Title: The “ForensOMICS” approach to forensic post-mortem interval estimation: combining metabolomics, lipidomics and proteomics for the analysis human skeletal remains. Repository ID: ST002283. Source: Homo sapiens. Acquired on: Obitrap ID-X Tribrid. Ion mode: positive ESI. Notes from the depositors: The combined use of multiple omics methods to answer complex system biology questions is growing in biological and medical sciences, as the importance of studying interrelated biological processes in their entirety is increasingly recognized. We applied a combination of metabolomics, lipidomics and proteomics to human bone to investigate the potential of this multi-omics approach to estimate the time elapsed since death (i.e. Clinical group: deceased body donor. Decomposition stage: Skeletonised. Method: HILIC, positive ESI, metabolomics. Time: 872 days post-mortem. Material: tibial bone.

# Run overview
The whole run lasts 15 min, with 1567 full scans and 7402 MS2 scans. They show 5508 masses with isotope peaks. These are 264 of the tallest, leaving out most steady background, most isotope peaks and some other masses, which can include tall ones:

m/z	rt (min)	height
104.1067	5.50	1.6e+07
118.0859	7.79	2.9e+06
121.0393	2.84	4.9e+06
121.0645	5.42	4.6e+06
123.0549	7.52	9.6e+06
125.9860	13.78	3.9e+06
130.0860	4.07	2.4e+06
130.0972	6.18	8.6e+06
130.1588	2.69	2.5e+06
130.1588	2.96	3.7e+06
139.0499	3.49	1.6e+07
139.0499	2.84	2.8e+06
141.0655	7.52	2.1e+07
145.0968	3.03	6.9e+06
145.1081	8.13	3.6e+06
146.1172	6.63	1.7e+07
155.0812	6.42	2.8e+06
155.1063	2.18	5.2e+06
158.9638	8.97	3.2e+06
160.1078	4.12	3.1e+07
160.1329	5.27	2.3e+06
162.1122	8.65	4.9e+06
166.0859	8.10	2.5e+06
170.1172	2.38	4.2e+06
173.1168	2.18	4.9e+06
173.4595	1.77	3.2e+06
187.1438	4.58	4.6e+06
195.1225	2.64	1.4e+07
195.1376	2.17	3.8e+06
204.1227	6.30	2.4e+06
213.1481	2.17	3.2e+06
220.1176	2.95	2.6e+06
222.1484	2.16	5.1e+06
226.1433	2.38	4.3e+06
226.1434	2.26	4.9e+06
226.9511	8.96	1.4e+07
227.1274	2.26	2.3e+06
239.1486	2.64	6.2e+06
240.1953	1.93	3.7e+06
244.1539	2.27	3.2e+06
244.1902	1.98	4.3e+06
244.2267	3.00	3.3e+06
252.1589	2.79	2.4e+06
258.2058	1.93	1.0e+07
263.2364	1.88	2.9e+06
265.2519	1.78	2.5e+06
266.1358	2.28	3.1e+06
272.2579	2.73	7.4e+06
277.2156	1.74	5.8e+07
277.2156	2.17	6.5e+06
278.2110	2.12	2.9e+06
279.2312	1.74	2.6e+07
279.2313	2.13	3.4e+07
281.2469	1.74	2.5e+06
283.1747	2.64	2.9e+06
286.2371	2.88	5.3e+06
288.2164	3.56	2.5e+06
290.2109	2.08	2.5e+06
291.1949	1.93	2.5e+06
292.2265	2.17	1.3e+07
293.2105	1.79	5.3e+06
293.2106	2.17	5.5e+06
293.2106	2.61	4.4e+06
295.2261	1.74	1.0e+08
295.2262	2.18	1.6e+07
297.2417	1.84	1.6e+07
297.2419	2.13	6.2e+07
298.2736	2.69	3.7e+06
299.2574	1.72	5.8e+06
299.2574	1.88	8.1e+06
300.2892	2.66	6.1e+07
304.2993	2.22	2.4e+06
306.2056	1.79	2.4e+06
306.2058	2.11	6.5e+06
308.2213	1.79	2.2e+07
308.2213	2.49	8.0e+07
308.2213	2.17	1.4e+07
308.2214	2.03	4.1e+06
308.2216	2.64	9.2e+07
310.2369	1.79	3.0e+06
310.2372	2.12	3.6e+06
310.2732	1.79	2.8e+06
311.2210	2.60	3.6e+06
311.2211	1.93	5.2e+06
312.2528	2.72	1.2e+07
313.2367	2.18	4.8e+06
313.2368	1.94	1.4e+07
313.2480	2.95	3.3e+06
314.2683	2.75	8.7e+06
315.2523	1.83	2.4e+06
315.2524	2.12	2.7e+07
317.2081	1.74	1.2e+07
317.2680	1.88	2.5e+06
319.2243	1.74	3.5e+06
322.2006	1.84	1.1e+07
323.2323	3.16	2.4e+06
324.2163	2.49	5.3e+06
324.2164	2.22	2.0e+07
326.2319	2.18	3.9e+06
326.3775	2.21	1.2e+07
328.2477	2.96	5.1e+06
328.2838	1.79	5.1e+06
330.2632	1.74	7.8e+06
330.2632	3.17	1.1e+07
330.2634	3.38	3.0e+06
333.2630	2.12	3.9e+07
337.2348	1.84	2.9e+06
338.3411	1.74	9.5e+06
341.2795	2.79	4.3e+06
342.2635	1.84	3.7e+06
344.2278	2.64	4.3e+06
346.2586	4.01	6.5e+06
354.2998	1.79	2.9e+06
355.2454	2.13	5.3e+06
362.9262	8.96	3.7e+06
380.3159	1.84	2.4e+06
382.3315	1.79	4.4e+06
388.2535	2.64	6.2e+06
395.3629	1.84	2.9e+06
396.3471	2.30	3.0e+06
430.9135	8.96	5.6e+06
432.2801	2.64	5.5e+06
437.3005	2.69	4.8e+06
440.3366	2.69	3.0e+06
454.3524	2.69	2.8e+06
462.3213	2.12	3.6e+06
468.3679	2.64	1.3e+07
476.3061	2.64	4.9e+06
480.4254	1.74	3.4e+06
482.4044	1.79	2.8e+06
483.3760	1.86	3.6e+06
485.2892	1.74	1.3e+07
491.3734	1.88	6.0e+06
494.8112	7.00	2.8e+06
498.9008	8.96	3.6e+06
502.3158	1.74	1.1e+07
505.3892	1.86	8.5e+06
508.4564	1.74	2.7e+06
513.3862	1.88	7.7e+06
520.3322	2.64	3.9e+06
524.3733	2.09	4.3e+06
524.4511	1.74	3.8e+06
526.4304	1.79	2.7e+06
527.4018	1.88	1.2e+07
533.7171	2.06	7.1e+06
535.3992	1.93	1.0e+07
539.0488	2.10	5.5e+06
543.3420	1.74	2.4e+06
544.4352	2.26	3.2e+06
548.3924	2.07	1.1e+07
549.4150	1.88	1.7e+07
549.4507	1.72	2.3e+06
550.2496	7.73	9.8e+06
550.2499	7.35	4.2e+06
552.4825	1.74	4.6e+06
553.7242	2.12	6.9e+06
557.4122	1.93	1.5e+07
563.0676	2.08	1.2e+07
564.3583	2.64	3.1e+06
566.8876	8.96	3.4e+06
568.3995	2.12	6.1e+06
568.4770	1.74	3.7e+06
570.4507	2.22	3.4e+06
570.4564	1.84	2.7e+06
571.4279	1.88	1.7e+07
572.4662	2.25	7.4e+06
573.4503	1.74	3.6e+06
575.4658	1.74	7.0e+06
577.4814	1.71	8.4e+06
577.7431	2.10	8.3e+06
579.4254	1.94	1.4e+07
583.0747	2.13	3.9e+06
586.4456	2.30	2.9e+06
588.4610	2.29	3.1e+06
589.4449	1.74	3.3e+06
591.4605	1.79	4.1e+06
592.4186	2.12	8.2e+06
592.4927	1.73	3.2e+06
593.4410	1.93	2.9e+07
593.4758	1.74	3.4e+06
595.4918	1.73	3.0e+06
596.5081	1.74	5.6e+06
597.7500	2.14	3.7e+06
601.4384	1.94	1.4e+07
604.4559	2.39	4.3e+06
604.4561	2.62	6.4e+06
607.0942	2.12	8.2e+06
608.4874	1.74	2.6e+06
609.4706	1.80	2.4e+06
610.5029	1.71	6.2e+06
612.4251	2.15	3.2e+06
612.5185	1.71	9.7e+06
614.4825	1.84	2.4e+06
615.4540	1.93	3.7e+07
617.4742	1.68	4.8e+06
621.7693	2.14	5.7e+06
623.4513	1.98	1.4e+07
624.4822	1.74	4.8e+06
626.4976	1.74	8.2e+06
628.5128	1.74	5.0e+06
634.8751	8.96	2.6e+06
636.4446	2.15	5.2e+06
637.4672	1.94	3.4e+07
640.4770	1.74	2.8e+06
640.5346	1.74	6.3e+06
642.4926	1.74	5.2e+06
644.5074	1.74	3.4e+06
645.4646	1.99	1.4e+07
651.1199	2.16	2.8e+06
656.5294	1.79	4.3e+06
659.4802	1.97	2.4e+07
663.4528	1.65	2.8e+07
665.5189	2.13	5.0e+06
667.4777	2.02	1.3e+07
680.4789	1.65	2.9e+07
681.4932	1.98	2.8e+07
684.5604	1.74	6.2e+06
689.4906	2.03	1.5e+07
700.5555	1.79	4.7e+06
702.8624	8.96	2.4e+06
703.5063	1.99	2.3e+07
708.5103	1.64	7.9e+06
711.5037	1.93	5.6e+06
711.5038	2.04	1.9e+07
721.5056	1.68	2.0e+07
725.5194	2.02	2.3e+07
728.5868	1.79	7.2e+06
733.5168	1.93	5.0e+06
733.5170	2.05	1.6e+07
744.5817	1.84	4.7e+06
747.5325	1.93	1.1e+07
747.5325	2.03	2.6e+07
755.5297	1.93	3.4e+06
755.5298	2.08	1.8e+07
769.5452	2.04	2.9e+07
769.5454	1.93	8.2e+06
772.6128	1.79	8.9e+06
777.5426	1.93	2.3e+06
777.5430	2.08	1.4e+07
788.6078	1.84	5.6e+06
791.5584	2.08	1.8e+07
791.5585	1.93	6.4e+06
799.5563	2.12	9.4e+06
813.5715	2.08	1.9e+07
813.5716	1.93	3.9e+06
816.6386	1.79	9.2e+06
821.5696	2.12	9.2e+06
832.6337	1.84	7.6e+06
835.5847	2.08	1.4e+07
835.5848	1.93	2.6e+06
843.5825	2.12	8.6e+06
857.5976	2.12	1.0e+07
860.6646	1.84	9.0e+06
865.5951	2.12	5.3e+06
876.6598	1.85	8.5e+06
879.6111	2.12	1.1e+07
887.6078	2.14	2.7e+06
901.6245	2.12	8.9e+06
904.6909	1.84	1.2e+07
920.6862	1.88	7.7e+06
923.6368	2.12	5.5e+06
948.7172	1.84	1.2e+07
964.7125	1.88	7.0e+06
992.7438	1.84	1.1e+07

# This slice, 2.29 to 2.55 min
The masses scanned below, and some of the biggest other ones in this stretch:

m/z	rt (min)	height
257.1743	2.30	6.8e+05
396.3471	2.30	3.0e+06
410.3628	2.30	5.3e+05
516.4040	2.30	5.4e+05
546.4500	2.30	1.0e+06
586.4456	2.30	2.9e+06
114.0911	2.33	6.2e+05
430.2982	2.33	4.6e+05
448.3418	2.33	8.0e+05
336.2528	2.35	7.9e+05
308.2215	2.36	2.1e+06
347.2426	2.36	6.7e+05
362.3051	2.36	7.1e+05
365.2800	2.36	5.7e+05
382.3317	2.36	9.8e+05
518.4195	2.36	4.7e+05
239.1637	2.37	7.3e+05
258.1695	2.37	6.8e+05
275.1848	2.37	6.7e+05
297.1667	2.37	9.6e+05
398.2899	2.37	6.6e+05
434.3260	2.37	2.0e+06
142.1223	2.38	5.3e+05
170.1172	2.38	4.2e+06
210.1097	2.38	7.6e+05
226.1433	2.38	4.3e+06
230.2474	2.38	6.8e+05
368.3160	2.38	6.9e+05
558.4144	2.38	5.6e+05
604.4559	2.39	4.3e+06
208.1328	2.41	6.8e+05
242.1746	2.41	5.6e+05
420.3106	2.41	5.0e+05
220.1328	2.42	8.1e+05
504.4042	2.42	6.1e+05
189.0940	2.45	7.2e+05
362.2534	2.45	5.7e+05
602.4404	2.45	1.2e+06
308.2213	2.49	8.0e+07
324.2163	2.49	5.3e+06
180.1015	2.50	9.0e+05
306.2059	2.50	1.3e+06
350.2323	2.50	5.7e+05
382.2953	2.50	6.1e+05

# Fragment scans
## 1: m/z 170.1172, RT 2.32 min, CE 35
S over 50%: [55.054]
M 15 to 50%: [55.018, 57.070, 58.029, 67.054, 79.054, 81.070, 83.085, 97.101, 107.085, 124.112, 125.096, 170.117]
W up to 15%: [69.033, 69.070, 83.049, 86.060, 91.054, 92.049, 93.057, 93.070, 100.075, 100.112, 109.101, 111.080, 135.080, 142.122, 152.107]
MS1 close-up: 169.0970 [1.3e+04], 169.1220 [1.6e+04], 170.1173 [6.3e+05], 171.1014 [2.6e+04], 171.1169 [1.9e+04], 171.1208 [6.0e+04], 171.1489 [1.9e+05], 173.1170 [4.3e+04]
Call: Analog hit: Azelaic acid | O=C(O)CCCCCCCC(=O)O | [M+H-H2O]+ | delta -0.9840 | +HN -O. (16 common, 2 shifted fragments) That gives C9H16NO2+. Likely change: O replaced by NH (such as acid to amide). The link is tentative.
Fragment ions:
170.117 C9H16NO2+ precursor
135.080 C9H11O+ loss of H2O + NH3
125.096 C8H13O+ loss of CH3NO
124.112 C8H14N+ loss of CH2O2
111.080 C7H11O+ loss of C2H5NO
107.085 C8H11+ loss of CH5NO2
100.112 C6H14N+ loss of C3H2O2
97.101 C7H13+ loss of C2H3NO2
93.070 C7H9+ loss of C2H7NO2
91.054 C7H7+
86.060 C4H8NO+ loss of C5H8O
83.085 C6H11+ loss of C3H5NO2
83.049 C5H7O+ loss of C4H9NO
81.070 C6H9+ loss of C3H7NO2
79.054 C6H7+ loss of C3H9NO2
69.070 C5H9+
69.033 C4H5O+
67.054 C5H7+
55.054 C4H7+
55.018 C3H3O+

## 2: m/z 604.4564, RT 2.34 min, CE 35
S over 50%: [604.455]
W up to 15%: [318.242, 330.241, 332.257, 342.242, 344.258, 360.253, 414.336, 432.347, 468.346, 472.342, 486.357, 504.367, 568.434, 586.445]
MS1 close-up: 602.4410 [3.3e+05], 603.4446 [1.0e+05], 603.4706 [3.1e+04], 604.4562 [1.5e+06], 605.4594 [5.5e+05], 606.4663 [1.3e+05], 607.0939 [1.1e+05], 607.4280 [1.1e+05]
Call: Ion formula probably C36H62NO6+. This ion alone may not settle the call. Estimated probability 0.79.
Fragment ions:
604.455 C36H62NO6+ precursor
586.445 C36H60NO5+ loss of H2O
568.434 C36H58NO4+ loss of 2 H2O
504.367 C30H50NO5+
486.357 C30H48NO4+
472.342 C29H46NO4+
432.347 C27H46NO3+
414.336 C27H44NO2+
360.253 C22H34NO3+
344.258 C22H34NO2+
342.242 C22H32NO2+
332.257 C21H34NO2+
330.241 C21H32NO2+
318.242 C20H32NO2+

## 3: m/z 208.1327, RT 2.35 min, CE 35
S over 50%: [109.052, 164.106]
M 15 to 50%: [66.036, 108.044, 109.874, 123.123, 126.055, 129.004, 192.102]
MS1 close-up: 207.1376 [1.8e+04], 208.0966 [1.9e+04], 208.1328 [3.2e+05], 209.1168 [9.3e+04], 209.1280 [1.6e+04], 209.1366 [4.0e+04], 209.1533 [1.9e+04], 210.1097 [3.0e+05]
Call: Composition C12H18NO2+; not identified further. Estimated probability 0.92.
Fragment ions:
192.102 C11H14NO2+ loss of CH4
164.106 C10H14NO+ loss of C2H4O
126.055 C6H8NO2+ loss of C6H10
109.052 C6H7NO+•
108.044 C6H6NO+

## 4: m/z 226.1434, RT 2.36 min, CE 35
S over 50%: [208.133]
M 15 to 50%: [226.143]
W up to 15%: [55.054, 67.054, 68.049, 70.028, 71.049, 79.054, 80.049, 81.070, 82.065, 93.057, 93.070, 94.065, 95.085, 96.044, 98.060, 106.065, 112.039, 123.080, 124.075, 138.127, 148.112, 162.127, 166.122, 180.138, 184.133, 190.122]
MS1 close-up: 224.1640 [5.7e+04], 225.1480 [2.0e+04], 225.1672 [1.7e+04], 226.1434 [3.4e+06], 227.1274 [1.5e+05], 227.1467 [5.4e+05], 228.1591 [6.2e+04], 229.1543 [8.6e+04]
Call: C12H20NO3+; most likely C12H19NO3 as [M+H]+. No structure assigned. Estimated probability 0.91.
Fragment ions:
226.143 C12H20NO3+ precursor
208.133 C12H18NO2+ loss of H2O
190.122 C12H16NO+ loss of 2 H2O
166.122 C10H16NO+ loss of C2H4O2
148.112 C10H14N+ loss of C2H6O3
96.044 C5H6NO+
95.085 C7H11+
70.028 C3H4NO+

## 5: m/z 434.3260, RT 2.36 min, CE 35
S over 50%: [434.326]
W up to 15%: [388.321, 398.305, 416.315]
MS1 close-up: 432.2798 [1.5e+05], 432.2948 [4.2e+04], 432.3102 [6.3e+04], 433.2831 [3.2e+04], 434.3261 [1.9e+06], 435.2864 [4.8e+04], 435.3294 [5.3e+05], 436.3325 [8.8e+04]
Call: Composition C26H44NO4+; not identified further. Estimated probability 1.00.
Fragment ions:
434.326 C26H44NO4+ precursor
416.315 C26H42NO3+ loss of H2O
388.321 C25H42NO2+ loss of CH2O2

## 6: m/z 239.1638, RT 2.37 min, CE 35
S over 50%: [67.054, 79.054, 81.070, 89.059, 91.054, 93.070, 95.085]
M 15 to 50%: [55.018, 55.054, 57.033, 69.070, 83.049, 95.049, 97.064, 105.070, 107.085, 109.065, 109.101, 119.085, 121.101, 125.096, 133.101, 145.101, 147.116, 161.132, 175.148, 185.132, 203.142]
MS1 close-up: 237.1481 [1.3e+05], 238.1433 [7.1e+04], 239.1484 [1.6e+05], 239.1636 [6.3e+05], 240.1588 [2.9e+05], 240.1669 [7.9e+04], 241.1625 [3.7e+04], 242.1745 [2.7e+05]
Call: Composition C14H23O3+; not identified further. Estimated probability 0.99.
Fragment ions:
203.142 C14H19O+ loss of 2 H2O
185.132 C14H17+ loss of 3 H2O
175.148 C13H19+ loss of CH2O2 + H2O
161.132 C12H17+ loss of C2H6O3
147.116 C11H15+ loss of C3H8O3
145.101 C11H13+
133.101 C10H13+
125.096 C8H13O+
121.101 C9H13+
119.085 C9H11+
109.101 C8H13+
109.065 C7H9O+
107.085 C8H11+
105.070 C8H9+
97.064 C6H9O+
95.085 C7H11+
95.049 C6H7O+
93.070 C7H9+
91.054 C7H7+
83.049 C5H7O+
81.070 C6H9+
79.054 C6H7+
69.070 C5H9+
67.054 C5H7+
57.033 C3H5O+
55.054 C4H7+
55.018 C3H3O+

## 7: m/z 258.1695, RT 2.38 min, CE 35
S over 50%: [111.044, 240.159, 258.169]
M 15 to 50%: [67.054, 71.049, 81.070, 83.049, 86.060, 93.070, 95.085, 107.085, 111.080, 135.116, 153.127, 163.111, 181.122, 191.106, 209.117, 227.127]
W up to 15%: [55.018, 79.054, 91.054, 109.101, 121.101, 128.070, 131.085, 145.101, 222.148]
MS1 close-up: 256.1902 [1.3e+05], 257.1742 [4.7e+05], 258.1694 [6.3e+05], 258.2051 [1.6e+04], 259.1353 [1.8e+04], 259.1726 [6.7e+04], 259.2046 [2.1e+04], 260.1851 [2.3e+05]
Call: C13H24NO4+; most likely C13H23NO4 as [M+H]+. No structure assigned. Estimated probability 0.84.
Fragment ions:
258.169 C13H24NO4+ precursor
240.159 C13H22NO3+ loss of H2O
227.127 C12H19O4+ loss of CH5N
222.148 C13H20NO2+ loss of 2 H2O
209.117 C12H17O3+
191.106 C12H15O2+
181.122 C11H17O2+ loss of C2H7NO2
163.111 C11H15O+
153.127 C10H17O+
145.101 C11H13+
135.116 C10H15+
131.085 C10H11+
128.070 C6H10NO2+
121.101 C9H13+
111.080 C7H11O+
111.044 C6H7O2+
109.101 C8H13+
107.085 C8H11+
95.085 C7H11+
93.070 C7H9+
91.054 C7H7+
86.060 C4H8NO+
83.049 C5H7O+
81.070 C6H9+
79.054 C6H7+
71.049 C4H7O+
67.054 C5H7+
55.018 C3H3O+

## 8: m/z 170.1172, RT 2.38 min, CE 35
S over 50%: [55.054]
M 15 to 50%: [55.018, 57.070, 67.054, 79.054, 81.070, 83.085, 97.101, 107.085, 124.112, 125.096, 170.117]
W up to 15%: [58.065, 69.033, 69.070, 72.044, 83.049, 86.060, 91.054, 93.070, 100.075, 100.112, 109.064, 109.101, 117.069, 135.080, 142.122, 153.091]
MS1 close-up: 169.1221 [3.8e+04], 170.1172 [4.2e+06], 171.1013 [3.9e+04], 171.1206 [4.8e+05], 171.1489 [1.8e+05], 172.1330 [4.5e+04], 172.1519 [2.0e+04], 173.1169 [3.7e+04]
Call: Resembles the [M+H-H2O]+ spectrum of Azelaic acid (O=C(O)CCCCCCCC(=O)O, m/z 171.1016); the precursor differs by +HN -O. (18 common, 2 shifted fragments) That gives C9H16NO2+. Most simply O replaced by NH (such as acid to amide), position undetermined. The scaffold is a hypothesis.
Fragment ions:
170.117 C9H16NO2+ precursor
135.080 C9H11O+ loss of H2O + NH3
125.096 C8H13O+ loss of CH3NO
124.112 C8H14N+ loss of CH2O2
107.085 C8H11+ loss of CH5NO2
100.112 C6H14N+ loss of C3H2O2
97.101 C7H13+ loss of C2H3NO2
93.070 C7H9+ loss of C2H7NO2
91.054 C7H7+
86.060 C4H8NO+ loss of C5H8O
83.085 C6H11+ loss of C3H5NO2
83.049 C5H7O+ loss of C4H9NO
81.070 C6H9+ loss of C3H7NO2
79.054 C6H7+ loss of C3H9NO2
72.044 C3H6NO+ loss of C6H10O
69.070 C5H9+
69.033 C4H5O+
67.054 C5H7+
58.065 C3H8N+
55.054 C4H7+
55.018 C3H3O+

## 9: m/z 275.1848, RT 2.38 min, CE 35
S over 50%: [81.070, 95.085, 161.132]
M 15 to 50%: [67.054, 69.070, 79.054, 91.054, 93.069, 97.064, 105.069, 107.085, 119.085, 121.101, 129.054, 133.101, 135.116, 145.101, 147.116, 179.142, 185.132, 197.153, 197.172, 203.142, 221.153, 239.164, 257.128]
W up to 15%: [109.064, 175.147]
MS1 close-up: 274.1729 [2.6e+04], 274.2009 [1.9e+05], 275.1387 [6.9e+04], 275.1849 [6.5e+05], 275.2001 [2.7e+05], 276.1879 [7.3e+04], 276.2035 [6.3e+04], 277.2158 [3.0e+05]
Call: C14H27O5+; most likely C14H26O5 as [M+H]+. No structure assigned. Estimated probability 0.97.
Fragment ions:
239.164 C14H23O3+ loss of 2 H2O
221.153 C14H21O2+ loss of 3 H2O
203.142 C14H19O+
197.153 C12H21O2+ loss of C2H6O3
185.132 C14H17+
179.142 C12H19O+
175.147 C13H19+
161.132 C12H17+
147.116 C11H15+
145.101 C11H13+
135.116 C10H15+
133.101 C10H13+
129.054 C6H9O3+
121.101 C9H13+
119.085 C9H11+
109.064 C7H9O+
107.085 C8H11+
105.069 C8H9+
97.064 C6H9O+
95.085 C7H11+
93.069 C7H9+
91.054 C7H7+
81.070 C6H9+
79.054 C6H7+
69.070 C5H9+
67.054 C5H7+

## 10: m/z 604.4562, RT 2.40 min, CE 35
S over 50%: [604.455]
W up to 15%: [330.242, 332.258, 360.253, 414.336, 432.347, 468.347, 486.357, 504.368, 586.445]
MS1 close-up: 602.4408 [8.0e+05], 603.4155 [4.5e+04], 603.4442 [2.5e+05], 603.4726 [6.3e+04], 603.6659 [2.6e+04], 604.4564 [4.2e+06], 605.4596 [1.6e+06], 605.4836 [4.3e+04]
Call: Ion formula probably C36H62NO6+. This ion alone may not settle the call. Estimated probability 0.77.
Fragment ions:
604.455 C36H62NO6+ precursor
586.445 C36H60NO5+ loss of H2O
504.368 C30H50NO5+
486.357 C30H48NO4+
432.347 C27H46NO3+
414.336 C27H44NO2+
360.253 C22H34NO3+
332.258 C21H34NO2+
330.242 C21H32NO2+

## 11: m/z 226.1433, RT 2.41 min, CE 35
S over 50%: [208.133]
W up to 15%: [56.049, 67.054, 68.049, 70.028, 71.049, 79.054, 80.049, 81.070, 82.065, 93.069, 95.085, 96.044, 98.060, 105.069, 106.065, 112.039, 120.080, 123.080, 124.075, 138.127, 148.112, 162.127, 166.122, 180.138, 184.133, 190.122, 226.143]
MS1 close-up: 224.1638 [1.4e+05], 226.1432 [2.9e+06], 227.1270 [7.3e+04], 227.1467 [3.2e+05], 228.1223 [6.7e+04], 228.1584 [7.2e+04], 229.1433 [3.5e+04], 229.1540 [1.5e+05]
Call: C12H20NO3+; most likely C12H19NO3 as [M+H]+. No structure assigned. Estimated probability 0.91.
Fragment ions:
226.143 C12H20NO3+ precursor
208.133 C12H18NO2+ loss of H2O
190.122 C12H16NO+ loss of 2 H2O
166.122 C10H16NO+ loss of C2H4O2
148.112 C10H14N+ loss of C2H6O3
96.044 C5H6NO+
95.085 C7H11+
70.028 C3H4NO+

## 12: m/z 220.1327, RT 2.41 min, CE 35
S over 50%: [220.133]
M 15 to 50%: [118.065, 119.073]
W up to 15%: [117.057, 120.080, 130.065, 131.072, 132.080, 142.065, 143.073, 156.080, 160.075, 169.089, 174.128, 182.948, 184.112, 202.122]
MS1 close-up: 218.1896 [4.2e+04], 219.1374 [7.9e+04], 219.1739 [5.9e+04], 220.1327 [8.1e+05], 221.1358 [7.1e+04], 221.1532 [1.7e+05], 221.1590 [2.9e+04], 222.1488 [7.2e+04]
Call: C13H18NO2+; most likely C13H17NO2 as [M+H]+. No structure assigned. Estimated probability 0.99.
Fragment ions:
220.133 C13H18NO2+ precursor
202.122 C13H16NO+ loss of H2O
184.112 C13H14N+ loss of 2 H2O
156.080 C11H10N+
142.065 C10H8N+
132.080 C9H10N+ loss of C4H8O2
130.065 C9H8N+ loss of C4H10O2
120.080 C8H10N+
119.073 C8H9N+•
118.065 C8H8N+

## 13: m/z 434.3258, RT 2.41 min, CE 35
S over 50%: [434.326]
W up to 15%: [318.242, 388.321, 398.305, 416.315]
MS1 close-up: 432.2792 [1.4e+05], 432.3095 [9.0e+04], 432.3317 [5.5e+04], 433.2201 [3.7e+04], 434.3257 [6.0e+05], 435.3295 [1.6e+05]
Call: Composition C26H44NO4+; not identified further. Estimated probability 0.99.
Fragment ions:
434.326 C26H44NO4+ precursor
416.315 C26H42NO3+ loss of H2O
318.242 C20H32NO2+

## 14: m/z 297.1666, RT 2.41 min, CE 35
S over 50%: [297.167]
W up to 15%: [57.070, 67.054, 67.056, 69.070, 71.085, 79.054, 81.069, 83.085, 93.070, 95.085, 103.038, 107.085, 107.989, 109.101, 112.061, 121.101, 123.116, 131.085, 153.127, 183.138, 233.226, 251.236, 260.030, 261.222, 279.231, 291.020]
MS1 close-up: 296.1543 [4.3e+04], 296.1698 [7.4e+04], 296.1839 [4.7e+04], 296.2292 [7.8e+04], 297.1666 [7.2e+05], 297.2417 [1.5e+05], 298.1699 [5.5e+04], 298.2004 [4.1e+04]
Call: Comes out with scan 9, and the two masses fit one molecule, C14H26O5, as [M+H]+ there and [M+Na]+ here. So this ion is probably C14H26NaO5+.
Fragment ions:
297.167 C14H26NaO5+ precursor
183.138 C11H19O2+
153.127 C10H17O+
131.085 C10H11+
123.116 C9H15+
121.101 C9H13+
109.101 C8H13+
107.085 C8H11+
103.038 C4H7O3+
95.085 C7H11+
93.070 C7H9+
83.085 C6H11+
81.069 C6H9+
79.054 C6H7+
71.085 C5H11+
69.070 C5H9+
67.054 C5H7+
57.070 C4H9+

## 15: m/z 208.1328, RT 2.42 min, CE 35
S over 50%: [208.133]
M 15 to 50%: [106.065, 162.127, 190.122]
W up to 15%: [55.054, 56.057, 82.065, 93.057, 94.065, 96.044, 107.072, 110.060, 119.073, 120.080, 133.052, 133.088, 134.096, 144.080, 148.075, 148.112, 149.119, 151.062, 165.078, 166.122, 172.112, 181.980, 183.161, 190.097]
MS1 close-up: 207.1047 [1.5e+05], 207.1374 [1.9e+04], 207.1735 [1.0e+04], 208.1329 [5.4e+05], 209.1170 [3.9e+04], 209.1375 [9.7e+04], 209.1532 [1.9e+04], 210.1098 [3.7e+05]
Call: Composition C12H18NO2+; not identified further. Estimated probability 1.00.
Fragment ions:
208.133 C12H18NO2+ precursor
190.122 C12H16NO+ loss of H2O
172.112 C12H14N+ loss of 2 H2O
166.122 C10H16NO+ loss of C2H2O
165.078 C9H11NO2+•
162.127 C11H16N+ loss of CH2O2
151.062 C8H9NO2+•
149.119 C10H15N+•
148.112 C10H14N+ loss of C2H4O2
134.096 C9H12N+ loss of C3H6O2
120.080 C8H10N+ loss of C4H8O2
110.060 C6H8NO+ loss of C6H10O
107.072 C7H9N+•
106.065 C7H8N+
96.044 C5H6NO+
94.065 C6H8N+
93.057 C6H7N+•
55.054 C4H7+

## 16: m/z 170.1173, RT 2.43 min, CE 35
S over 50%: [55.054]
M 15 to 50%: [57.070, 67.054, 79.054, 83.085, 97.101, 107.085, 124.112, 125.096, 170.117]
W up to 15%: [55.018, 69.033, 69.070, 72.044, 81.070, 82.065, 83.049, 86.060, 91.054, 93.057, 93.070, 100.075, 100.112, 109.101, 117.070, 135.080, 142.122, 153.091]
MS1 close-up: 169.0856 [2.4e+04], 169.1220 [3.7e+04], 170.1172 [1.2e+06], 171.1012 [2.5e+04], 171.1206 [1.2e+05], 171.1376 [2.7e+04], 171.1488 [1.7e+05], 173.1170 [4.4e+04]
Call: Level 3: related to the [M+H-H2O]+ ion of Azelaic acid, O=C(O)CCCCCCCC(=O)O, with +HN -O (-0.9840 Da). (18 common, 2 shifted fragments) That gives C9H16NO2+. Suggests O replaced by NH (such as acid to amide). The formula is firmer than the structure.
Fragment ions:
170.117 C9H16NO2+ precursor
135.080 C9H11O+ loss of H2O + NH3
125.096 C8H13O+ loss of CH3NO
124.112 C8H14N+ loss of CH2O2
107.085 C8H11+ loss of CH5NO2
100.112 C6H14N+ loss of C3H2O2
97.101 C7H13+ loss of C2H3NO2
93.070 C7H9+ loss of C2H7NO2
91.054 C7H7+
86.060 C4H8NO+ loss of C5H8O
83.085 C6H11+ loss of C3H5NO2
83.049 C5H7O+ loss of C4H9NO
82.065 C5H8N+ loss of C4H8O2
81.070 C6H9+ loss of C3H7NO2
79.054 C6H7+ loss of C3H9NO2
72.044 C3H6NO+ loss of C6H10O
69.070 C5H9+
69.033 C4H5O+
67.054 C5H7+
55.054 C4H7+
55.018 C3H3O+

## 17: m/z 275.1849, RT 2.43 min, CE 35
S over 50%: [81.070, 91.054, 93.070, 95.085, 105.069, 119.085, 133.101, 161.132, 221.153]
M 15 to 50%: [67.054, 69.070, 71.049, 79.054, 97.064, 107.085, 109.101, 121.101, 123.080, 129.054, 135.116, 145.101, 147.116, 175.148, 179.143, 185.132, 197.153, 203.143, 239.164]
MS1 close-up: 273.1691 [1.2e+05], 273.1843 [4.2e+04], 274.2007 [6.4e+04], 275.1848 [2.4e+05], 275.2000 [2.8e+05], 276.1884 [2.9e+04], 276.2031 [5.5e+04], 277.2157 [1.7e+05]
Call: C14H27O5+; most likely C14H26O5 as [M+H]+. No structure assigned. Estimated probability 0.96.
Fragment ions:
239.164 C14H23O3+ loss of 2 H2O
221.153 C14H21O2+ loss of 3 H2O
203.143 C14H19O+
197.153 C12H21O2+ loss of C2H6O3
185.132 C14H17+
179.143 C12H19O+
175.148 C13H19+
161.132 C12H17+
147.116 C11H15+
145.101 C11H13+
135.116 C10H15+
133.101 C10H13+
129.054 C6H9O3+
123.080 C8H11O+
121.101 C9H13+
119.085 C9H11+
109.101 C8H13+
107.085 C8H11+
105.069 C8H9+
97.064 C6H9O+
95.085 C7H11+
93.070 C7H9+
91.054 C7H7+
81.070 C6H9+
79.054 C6H7+
71.049 C4H7O+
69.070 C5H9+
67.054 C5H7+

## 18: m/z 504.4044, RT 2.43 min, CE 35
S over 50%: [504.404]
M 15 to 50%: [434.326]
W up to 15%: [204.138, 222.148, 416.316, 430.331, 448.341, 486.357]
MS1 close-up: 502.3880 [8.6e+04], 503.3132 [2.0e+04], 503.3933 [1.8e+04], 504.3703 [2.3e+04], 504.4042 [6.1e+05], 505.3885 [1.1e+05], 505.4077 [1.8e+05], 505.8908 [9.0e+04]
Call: Best formula C31H53NO4 as [M+H]+; not identified further.
Fragment ions:
504.404 C31H54NO4+ precursor
448.341 C27H46NO4+ loss of C4H8
434.326 C26H44NO4+ loss of C5H10
430.331 C27H44NO3+ loss of C4H10O
222.148 C13H20NO2+
204.138 C13H18NO+

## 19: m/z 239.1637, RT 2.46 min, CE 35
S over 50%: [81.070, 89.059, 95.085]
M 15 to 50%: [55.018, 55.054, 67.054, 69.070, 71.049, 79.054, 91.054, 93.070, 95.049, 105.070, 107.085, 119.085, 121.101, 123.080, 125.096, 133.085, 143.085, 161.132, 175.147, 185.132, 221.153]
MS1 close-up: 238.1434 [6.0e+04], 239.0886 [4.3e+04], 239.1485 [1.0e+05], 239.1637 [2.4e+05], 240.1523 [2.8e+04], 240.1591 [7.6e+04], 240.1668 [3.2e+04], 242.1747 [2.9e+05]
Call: Appears at about the same time as scan 9, and together they fit one molecule, C14H26O5, as [M+H]+ there and [M+H-2H2O]+ here. So this ion is probably C14H23O3+.
Fragment ions:
221.153 C14H21O2+ loss of H2O
185.132 C14H17+ loss of 3 H2O
175.147 C13H19+ loss of CH2O2 + H2O
161.132 C12H17+ loss of C2H6O3
143.085 C11H11+
125.096 C8H13O+
123.080 C8H11O+
121.101 C9H13+
119.085 C9H11+
107.085 C8H11+
105.070 C8H9+
95.085 C7H11+
95.049 C6H7O+
93.070 C7H9+
91.054 C7H7+
81.070 C6H9+
79.054 C6H7+
71.049 C4H7O+
69.070 C5H9+
67.054 C5H7+
55.054 C4H7+
55.018 C3H3O+

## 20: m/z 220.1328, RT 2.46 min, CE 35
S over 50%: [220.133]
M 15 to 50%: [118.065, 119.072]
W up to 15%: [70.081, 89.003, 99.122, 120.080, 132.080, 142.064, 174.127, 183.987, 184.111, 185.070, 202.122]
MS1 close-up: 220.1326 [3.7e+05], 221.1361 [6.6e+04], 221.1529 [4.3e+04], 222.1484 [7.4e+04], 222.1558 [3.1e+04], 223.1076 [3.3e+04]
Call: C13H18NO2+; most likely C13H17NO2 as [M+H]+. No structure assigned. Estimated probability 0.99.
Fragment ions:
220.133 C13H18NO2+ precursor
202.122 C13H16NO+ loss of H2O
184.111 C13H14N+ loss of 2 H2O
174.127 C12H16N+ loss of CH2O2
142.064 C10H8N+
132.080 C9H10N+ loss of C4H8O2
120.080 C8H10N+
119.072 C8H9N+•
118.065 C8H8N+

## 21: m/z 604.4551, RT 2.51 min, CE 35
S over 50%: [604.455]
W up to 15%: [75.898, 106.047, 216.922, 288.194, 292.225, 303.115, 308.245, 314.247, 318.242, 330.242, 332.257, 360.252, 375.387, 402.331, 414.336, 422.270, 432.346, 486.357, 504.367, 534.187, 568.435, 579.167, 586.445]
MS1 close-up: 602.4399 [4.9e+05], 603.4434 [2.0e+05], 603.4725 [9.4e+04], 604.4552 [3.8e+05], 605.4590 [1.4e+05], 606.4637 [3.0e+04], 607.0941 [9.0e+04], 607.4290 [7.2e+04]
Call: Ion C36H62NO6+; neutral C36H61NO6, RDBE 7; structure open.
Fragment ions:
604.455 C36H62NO6+ precursor
586.445 C36H60NO5+ loss of H2O
568.435 C36H58NO4+ loss of 2 H2O
504.367 C30H50NO5+
486.357 C30H48NO4+
432.346 C27H46NO3+
414.336 C27H44NO2+
360.252 C22H34NO3+
332.257 C21H34NO2+
330.242 C21H32NO2+
318.242 C20H32NO2+
314.247 C21H32NO+
292.225 C18H30NO2+

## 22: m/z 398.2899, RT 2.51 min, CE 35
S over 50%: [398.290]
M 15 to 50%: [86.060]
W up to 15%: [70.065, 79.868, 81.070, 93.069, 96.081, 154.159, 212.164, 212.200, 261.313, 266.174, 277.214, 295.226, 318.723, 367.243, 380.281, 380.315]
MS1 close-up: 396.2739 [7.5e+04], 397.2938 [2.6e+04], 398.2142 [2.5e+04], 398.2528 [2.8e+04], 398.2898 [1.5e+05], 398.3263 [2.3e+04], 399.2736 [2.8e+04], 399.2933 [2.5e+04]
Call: Ion formula probably C22H40NO5+. Estimated probability 0.76.
Fragment ions:
398.290 C22H40NO5+ precursor
295.226 C18H31O3+
277.214 C18H29O2+
266.174 C15H24NO3+
212.200 C13H26NO+
212.164 C12H22NO2+
154.159 C10H20N+
96.081 C6H10N+
93.069 C7H9+
86.060 C4H8NO+
81.070 C6H9+
70.065 C4H8N+

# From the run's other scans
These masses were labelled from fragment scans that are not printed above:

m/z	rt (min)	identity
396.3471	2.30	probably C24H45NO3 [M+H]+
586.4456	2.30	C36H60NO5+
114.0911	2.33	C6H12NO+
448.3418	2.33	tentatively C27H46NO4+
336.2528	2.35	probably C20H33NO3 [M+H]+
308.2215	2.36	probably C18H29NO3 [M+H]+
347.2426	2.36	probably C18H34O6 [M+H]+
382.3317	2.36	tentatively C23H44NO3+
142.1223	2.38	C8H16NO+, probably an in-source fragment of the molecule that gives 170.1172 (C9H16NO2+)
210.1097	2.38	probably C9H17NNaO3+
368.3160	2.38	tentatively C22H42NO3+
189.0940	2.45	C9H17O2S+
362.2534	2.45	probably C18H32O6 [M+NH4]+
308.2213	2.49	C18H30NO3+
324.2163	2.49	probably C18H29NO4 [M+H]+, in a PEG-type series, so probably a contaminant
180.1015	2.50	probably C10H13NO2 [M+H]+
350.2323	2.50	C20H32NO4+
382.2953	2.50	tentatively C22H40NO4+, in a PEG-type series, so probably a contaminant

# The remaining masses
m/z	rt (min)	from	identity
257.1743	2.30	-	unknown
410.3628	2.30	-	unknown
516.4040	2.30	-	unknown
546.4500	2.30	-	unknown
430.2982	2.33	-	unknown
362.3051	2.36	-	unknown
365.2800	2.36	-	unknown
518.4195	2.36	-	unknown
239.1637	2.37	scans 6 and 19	C14H23O3+, in a PEG-type series, so probably a contaminant
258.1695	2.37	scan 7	probably C13H23NO4 [M+H]+
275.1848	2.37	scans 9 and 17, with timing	probably [M+H]+ of the molecule that gives 297.1667 (C14H26O5)
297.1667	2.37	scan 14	probably C14H26O5 [M+Na]+
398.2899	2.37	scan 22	tentatively C22H40NO5+
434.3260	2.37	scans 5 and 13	C26H44NO4+
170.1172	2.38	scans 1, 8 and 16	C9H16NO2+
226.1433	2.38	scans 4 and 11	probably C12H19NO3 [M+H]+
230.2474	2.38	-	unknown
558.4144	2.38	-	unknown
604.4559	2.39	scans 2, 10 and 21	tentatively C36H62NO6+
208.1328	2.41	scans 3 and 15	C12H18NO2+
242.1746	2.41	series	likely an ethoxylated polymer, one of a series 44.026 Da apart in neutral mass
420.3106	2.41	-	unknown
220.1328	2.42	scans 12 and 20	probably C13H17NO2 [M+H]+
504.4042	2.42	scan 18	probably C31H53NO4 [M+H]+
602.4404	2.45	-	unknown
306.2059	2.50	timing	probably [M+H-H2O]+ of the molecule that gives 324.2163 (C18H29NO4), in a PEG-type series, so probably a contaminant

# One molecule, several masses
- At 2.37 min, 2 masses probably come from one molecule, C14H26O5: 297.1667 [M+Na]+ and 275.1848 [M+H]+.
- At 2.49 min, 2 masses probably come from one molecule, C18H29NO4, in a PEG-type series, so probably a contaminant: 324.2163 [M+H]+ and 306.2059 [M+H-H2O]+.